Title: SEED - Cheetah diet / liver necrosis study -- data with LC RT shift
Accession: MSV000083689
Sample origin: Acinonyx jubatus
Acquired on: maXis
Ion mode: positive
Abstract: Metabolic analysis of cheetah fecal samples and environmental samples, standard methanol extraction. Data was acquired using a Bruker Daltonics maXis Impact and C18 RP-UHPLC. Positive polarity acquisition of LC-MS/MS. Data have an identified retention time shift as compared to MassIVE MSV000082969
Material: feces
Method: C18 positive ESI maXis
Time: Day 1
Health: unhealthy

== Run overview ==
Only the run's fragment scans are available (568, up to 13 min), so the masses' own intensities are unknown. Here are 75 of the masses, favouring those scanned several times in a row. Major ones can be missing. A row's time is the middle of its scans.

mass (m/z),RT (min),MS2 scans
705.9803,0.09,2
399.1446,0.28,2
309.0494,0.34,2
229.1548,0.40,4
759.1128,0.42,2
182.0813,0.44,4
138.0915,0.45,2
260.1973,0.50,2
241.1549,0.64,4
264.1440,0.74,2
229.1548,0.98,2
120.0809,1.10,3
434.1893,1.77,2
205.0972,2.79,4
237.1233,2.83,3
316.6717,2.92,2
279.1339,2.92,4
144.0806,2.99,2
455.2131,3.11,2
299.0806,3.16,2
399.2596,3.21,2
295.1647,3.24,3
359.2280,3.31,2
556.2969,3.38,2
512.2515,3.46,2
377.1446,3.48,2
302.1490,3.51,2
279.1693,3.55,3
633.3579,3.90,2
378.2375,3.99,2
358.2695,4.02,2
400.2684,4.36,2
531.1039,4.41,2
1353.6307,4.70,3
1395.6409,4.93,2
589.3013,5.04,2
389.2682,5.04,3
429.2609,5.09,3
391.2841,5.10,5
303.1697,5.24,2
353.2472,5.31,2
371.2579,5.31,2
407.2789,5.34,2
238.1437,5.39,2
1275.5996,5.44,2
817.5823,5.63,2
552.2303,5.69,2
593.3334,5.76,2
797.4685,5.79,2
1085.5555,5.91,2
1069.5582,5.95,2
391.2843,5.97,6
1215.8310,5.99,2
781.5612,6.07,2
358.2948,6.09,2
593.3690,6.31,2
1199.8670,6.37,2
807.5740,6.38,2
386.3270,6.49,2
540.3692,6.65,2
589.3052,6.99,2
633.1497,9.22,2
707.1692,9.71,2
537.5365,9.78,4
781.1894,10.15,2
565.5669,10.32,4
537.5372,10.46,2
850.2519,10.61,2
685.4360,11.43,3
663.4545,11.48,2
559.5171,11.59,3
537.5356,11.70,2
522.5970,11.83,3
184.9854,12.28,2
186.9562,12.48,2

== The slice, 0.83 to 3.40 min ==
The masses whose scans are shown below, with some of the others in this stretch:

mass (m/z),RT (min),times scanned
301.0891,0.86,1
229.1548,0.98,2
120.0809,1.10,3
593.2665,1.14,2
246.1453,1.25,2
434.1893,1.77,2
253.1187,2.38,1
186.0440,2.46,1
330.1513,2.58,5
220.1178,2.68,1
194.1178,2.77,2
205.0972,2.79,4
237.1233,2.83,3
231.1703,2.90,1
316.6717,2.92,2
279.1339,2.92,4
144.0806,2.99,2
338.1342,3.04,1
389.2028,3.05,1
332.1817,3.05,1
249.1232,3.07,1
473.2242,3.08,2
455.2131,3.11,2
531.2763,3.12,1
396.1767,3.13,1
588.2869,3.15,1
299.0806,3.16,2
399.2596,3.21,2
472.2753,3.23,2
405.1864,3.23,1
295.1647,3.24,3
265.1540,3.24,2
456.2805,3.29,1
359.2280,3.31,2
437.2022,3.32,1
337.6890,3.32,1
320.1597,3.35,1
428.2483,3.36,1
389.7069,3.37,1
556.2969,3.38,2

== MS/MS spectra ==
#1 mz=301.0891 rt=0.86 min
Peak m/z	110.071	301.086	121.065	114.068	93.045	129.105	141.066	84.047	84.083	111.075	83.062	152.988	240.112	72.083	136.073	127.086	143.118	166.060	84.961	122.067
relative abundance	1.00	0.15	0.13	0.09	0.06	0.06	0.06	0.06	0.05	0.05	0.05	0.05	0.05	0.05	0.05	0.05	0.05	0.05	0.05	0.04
Low-mass fragments fit 121.065 C8H9O+, 110.071 C5H8N3+, 93.045 C5H5N2+. Possible markers: 110.071 (histidine immonium).

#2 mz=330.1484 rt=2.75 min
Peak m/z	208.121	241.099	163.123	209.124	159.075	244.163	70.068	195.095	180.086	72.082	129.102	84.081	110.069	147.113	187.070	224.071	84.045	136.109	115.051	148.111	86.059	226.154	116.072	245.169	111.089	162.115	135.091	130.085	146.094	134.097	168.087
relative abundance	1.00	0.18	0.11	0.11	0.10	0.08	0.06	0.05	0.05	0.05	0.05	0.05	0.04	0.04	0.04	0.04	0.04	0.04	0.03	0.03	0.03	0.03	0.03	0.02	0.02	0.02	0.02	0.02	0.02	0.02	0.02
Low-mass fragments fit 163.123 C10H15N2+. Formula candidates: C14H24N3O4S+, score 0.10.

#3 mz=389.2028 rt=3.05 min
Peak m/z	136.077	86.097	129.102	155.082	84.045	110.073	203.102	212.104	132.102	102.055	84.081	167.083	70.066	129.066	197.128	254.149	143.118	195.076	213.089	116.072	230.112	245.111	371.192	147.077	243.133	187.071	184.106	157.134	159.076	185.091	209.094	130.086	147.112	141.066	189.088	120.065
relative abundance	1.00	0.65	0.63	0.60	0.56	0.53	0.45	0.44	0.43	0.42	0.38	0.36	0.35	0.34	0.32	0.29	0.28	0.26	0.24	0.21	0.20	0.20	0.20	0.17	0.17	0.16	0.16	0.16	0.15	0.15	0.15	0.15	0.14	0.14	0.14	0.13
Tentative composition C16H29N4O7+. (p = 0.64).
Peaks:
  m/z 371.192 C16H27N4O6+
  m/z 254.149 C12H20N3O3+
  m/z 243.133 C11H19N2O4+
  m/z 230.112 C9H16N3O4+
  m/z 213.089 C12H11N3O+•
  m/z 209.094 C13H11N3+•
  m/z 203.102 C8H15N2O4+
  m/z 197.128 C10H17N2O2+
  m/z 195.076 C9H11N2O3+
  m/z 187.071 C7H11N2O4+
  m/z 185.091 C8H13N2O3+
  m/z 159.076 C6H11N2O3+
  m/z 157.134 C8H17N2O+
  m/z 155.082 C7H11N2O2+
  m/z 147.077 C5H11N2O3+
  m/z 143.118 C7H15N2O+
  m/z 141.066 C6H9N2O2+
  m/z 132.102 C6H14NO2+
  m/z 130.086 C6H12NO2+
  m/z 129.102 C6H13N2O+
  m/z 129.066 C5H9N2O2+
  m/z 120.065 C4H10NO3+
  m/z 102.055 C4H8NO2+
  m/z 86.097 C5H12N+
  m/z 84.081 C5H10N+
  m/z 84.045 C4H6NO+
  m/z 70.066 C4H8N+

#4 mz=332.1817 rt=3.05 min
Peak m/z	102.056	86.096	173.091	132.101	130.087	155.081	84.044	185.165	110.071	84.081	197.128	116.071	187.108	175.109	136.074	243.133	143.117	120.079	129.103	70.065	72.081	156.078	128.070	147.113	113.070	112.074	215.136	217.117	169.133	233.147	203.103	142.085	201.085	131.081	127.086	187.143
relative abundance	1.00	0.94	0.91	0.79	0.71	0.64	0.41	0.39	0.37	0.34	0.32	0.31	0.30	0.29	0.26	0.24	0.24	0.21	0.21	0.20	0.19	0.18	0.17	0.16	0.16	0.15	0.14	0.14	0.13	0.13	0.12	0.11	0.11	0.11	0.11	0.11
Ion C14H26N3O6+, likely [M+H]+ of C14H25N3O6; structure open. (p = 0.83).
Peaks:
  m/z 243.133 C11H19N2O4+
  m/z 217.117 C9H17N2O4+
  m/z 203.103 C8H15N2O4+
  m/z 197.128 C10H17N2O2+
  m/z 187.143 C9H19N2O2+
  m/z 187.108 C8H15N2O3+
  m/z 185.165 C10H21N2O+
  m/z 173.091 C7H13N2O3+
  m/z 169.133 C9H17N2O+
  m/z 156.078 C6H10N3O2+
  m/z 155.081 C7H11N2O2+
  m/z 147.113 C6H15N2O2+
  m/z 143.117 C7H15N2O+
  m/z 132.101 C6H14NO2+
  m/z 131.081 C5H11N2O2+
  m/z 130.087 C6H12NO2+
  m/z 129.103 C6H13N2O+
  m/z 128.070 C6H10NO2+
  m/z 127.086 C6H11N2O+
  m/z 116.071 C5H10NO2+
  m/z 113.070 C5H9N2O+
  m/z 110.071 C5H8N3+
  m/z 102.056 C4H8NO2+
  m/z 86.096 C5H12N+
  m/z 84.081 C5H10N+
  m/z 84.044 C4H6NO+
  m/z 72.081 C4H10N+
  m/z 70.065 C4H8N+

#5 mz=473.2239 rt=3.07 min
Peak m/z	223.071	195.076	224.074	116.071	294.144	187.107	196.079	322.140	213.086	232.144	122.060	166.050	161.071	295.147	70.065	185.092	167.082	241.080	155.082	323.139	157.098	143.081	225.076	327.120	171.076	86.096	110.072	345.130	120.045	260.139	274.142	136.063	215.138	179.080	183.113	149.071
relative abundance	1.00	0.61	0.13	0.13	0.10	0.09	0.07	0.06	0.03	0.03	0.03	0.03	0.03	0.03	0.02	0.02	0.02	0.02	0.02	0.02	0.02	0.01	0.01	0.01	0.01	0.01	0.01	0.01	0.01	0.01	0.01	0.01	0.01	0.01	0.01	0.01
Low-mass fragments fit 116.071 C5H10NO2+. Formula candidates: C20H33N4O9+, score 0.10.

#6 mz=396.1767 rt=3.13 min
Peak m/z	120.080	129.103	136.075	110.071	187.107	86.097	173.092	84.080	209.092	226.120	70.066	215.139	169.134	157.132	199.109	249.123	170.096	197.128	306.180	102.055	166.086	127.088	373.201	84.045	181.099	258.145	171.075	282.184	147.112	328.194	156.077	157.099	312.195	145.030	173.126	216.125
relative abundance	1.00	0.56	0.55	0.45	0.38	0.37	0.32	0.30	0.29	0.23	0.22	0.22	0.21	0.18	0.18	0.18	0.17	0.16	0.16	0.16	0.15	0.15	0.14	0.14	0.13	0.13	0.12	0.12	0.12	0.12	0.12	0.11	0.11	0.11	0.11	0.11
Low-mass fragments fit 173.092 C7H13N2O3+, 170.096 C12H12N+, 169.134 C9H17N2O+, 129.103 C6H13N2O+, 102.055 C4H8NO2+, 86.097 C5H12N+, 84.080 C5H10N+, 84.045 C4H6NO+. Possible markers: 84.080 (lysine or pipecolate immonium).

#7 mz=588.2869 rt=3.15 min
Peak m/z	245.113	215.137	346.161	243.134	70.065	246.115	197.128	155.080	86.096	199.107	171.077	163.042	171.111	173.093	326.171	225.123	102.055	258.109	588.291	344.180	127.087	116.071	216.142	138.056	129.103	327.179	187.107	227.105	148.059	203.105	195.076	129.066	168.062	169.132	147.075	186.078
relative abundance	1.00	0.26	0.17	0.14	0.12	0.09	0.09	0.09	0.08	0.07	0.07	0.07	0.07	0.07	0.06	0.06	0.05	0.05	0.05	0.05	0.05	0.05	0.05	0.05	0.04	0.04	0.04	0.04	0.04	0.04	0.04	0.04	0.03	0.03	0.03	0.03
Ion C25H42N5O11+, likely [M+H]+ of C25H41N5O11; structure open. (p = 0.93). Class: Polypeptides.
Possible structures for C25H41N5O11 [M+H]+ (probability):
  CCC(C)C(NC(=O)C(N)CCC(=O)O)C(=O)NC(C(=O)N1CCCC1C(=O)NC(CCC(=O)O)C(=O)O)C(C)O (in silico): 0.13
  CC(C)CC(NC(=O)C(N)CCC(=O)O)C(=O)NC(C(=O)N1CCCC1C(=O)NC(CCC(=O)O)C(=O)O)C(C)O (in silico): 0.06
  something else: 0.81
Peaks:
  m/z 588.291 precursor
  m/z 346.161 C14H24N3O7+
  m/z 326.171 C15H24N3O5+
  m/z 258.109 C10H16N3O5+
  m/z 245.113 C10H17N2O5+
  m/z 243.134 C11H19N2O4+
  m/z 225.123 C11H17N2O3+
  m/z 199.107 C9H15N2O3+
  m/z 197.128 C10H17N2O2+
  m/z 173.093 C7H13N2O3+
  m/z 171.077 C7H11N2O3+
  m/z 129.103 C6H13N2O+
  m/z 127.087 C6H11N2O+
  m/z 116.071 C5H10NO2+
  m/z 102.055 C4H8NO2+
  m/z 86.096 C5H12N+
  m/z 70.065 C4H8N+

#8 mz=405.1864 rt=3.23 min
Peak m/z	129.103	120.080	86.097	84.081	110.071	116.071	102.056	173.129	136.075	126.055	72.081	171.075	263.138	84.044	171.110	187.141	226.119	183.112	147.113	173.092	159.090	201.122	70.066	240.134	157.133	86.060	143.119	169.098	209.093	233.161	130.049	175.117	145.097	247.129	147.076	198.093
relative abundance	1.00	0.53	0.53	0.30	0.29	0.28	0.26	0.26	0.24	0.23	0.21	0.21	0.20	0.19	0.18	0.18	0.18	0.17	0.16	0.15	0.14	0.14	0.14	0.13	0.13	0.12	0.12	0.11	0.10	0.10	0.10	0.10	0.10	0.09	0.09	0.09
Low-mass fragments fit 147.076 C5H11N2O3+, 145.097 C6H13N2O2+, 143.119 C7H15N2O+, 130.049 C5H8NO3+, 129.103 C6H13N2O+, 120.080 C8H10N+, 116.071 C5H10NO2+, 102.056 C4H8NO2+, 86.097 C5H12N+, 86.060 C4H8NO+, 84.081 C5H10N+, 84.044 C4H6NO+, 72.081 C4H10N+, 70.066 C4H8N+. Possible markers: 120.080 (phenylalanine immonium), 86.097 (leucine or isoleucine immonium), 84.081 (lysine or pipecolate immonium).

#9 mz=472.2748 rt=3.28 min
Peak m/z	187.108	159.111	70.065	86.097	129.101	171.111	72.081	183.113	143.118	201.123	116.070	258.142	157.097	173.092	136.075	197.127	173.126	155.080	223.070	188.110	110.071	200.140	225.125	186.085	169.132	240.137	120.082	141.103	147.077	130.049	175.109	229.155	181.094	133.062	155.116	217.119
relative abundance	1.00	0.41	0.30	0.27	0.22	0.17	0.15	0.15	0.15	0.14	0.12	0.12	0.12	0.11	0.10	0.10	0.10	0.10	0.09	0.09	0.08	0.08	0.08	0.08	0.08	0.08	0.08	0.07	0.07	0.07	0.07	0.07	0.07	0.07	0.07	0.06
Ion C21H38N5O7+, likely [M+H]+ of C21H37N5O7; structure open. (p = 0.85). Class: Polypeptides. A better scan would help confirm this.
Peaks:
  m/z 258.142 C6H20N5O6+
  m/z 229.155 C11H21N2O3+
  m/z 217.119 C9H17N2O4+
  m/z 201.123 C9H17N2O3+
  m/z 200.140 C9H18N3O2+
  m/z 197.127 C8H15N5O+•
  m/z 187.108 C8H15N2O3+
  m/z 183.113 C9H15N2O2+
  m/z 173.092 C7H13N2O3+
  m/z 157.097 C7H13N2O2+
  m/z 147.077 C5H11N2O3+
  m/z 143.118 C7H15N2O+
  m/z 136.075 C8H10NO+
  m/z 133.062 C4H9N2O3+
  m/z 130.049 C5H8NO3+
  m/z 110.071 C5H8N3+
  m/z 86.097 C5H12N+
  m/z 72.081 C4H10N+
  m/z 70.065 C4H8N+

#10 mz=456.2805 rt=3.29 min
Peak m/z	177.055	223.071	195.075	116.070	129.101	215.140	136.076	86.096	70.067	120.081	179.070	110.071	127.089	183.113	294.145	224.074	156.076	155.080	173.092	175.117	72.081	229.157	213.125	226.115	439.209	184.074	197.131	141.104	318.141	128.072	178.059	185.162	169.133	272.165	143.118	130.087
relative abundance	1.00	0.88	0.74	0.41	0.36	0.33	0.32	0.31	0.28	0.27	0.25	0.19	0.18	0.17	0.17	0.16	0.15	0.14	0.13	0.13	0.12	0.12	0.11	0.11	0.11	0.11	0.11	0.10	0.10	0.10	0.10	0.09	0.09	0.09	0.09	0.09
Ion C21H38N5O6+, likely [M+H]+ of C21H37N5O6; structure open. A better scan would help confirm this. (p = 0.83).
Peaks:
  m/z 318.141 C11H20N5O6+
  m/z 294.145 C14H20N3O4+
  m/z 226.115 C5H16N5O5+
  m/z 223.071 C10H11N2O4+
  m/z 215.140 C10H19N2O3+
  m/z 213.125 C13H15N3+•
  m/z 183.113 C9H15N2O2+
  m/z 179.070 C10H11O3+
  m/z 177.055 C10H9O3+
  m/z 173.092 C7H13N2O3+
  m/z 169.133 C9H17N2O+
  m/z 155.080 C5H9N5O+•
  m/z 143.118 C7H15N2O+
  m/z 136.076 C8H10NO+
  m/z 130.087 C6H12NO2+
  m/z 120.081 C8H10N+
  m/z 116.070 C5H10NO2+
  m/z 110.071 C5H8N3+
  m/z 86.096 C5H12N+
  m/z 72.081 C4H10N+

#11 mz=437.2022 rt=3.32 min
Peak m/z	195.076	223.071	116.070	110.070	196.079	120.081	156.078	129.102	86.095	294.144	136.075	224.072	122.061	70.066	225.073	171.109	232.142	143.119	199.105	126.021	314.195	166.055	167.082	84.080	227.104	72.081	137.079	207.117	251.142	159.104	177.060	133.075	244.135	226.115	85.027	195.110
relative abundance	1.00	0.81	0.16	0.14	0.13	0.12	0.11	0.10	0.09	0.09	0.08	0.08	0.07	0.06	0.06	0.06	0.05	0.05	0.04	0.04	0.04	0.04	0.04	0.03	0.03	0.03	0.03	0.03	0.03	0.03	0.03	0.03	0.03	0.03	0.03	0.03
Tentative composition C20H29N4O7+. (p = 0.58).
Peaks:
  m/z 294.144 C14H20N3O4+
  m/z 223.071 C10H11N2O4+
  m/z 195.076 C9H11N2O3+
  m/z 156.078 C6H10N3O2+
  m/z 143.119 C7H15N2O+
  m/z 136.075 C8H10NO+
  m/z 129.102 C6H13N2O+
  m/z 122.061 C7H8NO+
  m/z 120.081 C8H10N+
  m/z 70.066 C4H8N+

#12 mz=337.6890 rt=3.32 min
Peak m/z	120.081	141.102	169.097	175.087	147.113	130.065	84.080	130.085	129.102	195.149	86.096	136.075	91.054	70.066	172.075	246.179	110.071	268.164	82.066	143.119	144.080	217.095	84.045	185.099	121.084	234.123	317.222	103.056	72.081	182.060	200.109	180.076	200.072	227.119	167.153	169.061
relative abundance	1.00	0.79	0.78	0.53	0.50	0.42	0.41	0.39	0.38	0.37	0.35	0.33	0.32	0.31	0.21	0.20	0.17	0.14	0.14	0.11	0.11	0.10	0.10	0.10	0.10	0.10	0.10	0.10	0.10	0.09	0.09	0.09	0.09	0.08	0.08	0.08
Low-mass fragments fit 130.065 C9H8N+, 120.081 C8H10N+, 110.071 C5H8N3+, 91.054 C7H7+, 86.096 C5H12N+, 84.080 C5H10N+, 84.045 C4H6NO+, 72.081 C4H10N+, 70.066 C4H8N+. Possible markers: 130.065 (indole methylene), 120.081 (phenylalanine immonium), 110.071 (histidine immonium).

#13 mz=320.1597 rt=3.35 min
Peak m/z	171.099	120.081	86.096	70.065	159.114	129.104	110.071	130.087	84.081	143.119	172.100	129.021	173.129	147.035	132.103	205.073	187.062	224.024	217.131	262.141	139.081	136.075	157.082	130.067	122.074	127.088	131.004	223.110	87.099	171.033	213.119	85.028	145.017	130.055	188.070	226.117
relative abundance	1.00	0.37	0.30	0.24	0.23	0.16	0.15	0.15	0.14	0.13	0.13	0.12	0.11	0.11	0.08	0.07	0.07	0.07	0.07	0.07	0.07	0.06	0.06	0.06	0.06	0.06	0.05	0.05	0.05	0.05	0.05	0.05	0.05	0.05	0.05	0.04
Tentative composition C16H22N3O4+. A better scan would help confirm this.

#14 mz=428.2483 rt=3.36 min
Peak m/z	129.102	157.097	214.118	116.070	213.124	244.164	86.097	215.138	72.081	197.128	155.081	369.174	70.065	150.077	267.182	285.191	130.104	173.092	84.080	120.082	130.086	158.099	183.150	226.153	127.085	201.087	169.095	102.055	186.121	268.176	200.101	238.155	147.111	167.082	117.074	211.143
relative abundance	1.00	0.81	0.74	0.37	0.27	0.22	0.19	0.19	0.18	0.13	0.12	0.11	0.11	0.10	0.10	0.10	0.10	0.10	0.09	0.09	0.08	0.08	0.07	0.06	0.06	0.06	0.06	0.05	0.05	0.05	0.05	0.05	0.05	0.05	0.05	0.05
Tentative composition C19H34N5O6+. (p = 0.65).
Peaks:
  m/z 285.191 C13H25N4O3+
  m/z 267.182 C13H23N4O2+
  m/z 238.155 C12H20N3O2+
  m/z 214.118 C9H16N3O3+
  m/z 213.124 C10H17N2O3+
  m/z 211.143 C11H19N2O2+
  m/z 201.087 C8H13N2O4+
  m/z 197.128 C10H17N2O2+
  m/z 183.150 C10H19N2O+
  m/z 173.092 C7H13N2O3+
  m/z 167.082 C8H11N2O2+
  m/z 157.097 C7H13N2O2+
  m/z 155.081 C7H11N2O2+
  m/z 130.086 C6H12NO2+
  m/z 129.102 C6H13N2O+
  m/z 116.070 C5H10NO2+
  m/z 102.055 C4H8NO2+
  m/z 86.097 C5H12N+
  m/z 72.081 C4H10N+
  m/z 70.065 C4H8N+

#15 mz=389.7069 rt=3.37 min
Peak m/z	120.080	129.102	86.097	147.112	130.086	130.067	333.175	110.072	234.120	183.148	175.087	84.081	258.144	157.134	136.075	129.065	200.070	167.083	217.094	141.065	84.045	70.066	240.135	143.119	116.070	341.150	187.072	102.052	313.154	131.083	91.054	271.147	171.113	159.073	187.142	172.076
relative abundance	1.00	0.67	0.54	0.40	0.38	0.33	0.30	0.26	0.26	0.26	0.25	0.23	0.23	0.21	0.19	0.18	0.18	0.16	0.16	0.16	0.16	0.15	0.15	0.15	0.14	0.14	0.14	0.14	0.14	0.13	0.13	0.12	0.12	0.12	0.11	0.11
Low-mass fragments fit 157.134 C8H17N2O+, 147.112 C6H15N2O2+, 141.065 C6H9N2O2+, 120.080 C8H10N+, 116.070 C5H10NO2+, 91.054 C7H7+, 86.097 C5H12N+, 84.081 C5H10N+, 84.045 C4H6NO+. Possible markers: 120.080 (phenylalanine immonium), 86.097 (leucine or isoleucine immonium), 84.081 (lysine or pipecolate immonium).

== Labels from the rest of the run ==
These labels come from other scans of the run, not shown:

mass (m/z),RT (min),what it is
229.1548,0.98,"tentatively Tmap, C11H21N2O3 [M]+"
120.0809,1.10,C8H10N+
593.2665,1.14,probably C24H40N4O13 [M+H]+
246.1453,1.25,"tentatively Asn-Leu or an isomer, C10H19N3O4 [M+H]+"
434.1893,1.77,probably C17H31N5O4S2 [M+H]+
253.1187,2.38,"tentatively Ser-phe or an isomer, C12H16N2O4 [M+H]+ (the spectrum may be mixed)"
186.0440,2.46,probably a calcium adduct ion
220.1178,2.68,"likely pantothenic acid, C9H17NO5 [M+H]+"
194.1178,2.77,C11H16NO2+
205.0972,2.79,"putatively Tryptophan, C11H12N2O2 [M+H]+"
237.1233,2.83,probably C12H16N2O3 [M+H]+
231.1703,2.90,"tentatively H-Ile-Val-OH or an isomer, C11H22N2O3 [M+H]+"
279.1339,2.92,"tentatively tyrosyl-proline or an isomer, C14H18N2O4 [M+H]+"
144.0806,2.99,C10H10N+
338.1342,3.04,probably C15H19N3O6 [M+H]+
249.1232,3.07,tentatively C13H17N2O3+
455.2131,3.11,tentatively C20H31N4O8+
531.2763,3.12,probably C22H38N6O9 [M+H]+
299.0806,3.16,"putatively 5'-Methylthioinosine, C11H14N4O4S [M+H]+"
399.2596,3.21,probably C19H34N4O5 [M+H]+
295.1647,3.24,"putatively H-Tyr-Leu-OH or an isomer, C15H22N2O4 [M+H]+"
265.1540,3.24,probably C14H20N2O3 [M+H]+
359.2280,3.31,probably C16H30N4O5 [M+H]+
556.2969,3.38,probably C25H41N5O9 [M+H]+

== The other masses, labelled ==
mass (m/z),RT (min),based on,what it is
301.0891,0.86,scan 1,no label
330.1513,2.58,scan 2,no label
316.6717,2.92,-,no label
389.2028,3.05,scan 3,tentatively C16H29N4O7+
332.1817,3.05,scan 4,probably C14H25N3O6 [M+H]+
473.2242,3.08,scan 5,no label
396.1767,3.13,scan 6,no label
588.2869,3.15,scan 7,probably C25H41N5O11 [M+H]+
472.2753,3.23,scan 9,probably C21H37N5O7 [M+H]+
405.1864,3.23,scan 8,no label
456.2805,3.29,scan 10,probably C21H37N5O6 [M+H]+
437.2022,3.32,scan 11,tentatively C20H29N4O7+
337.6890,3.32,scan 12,no label
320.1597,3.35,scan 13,tentatively C16H22N3O4+
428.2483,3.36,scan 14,tentatively C19H34N5O6+
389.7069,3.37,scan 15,no label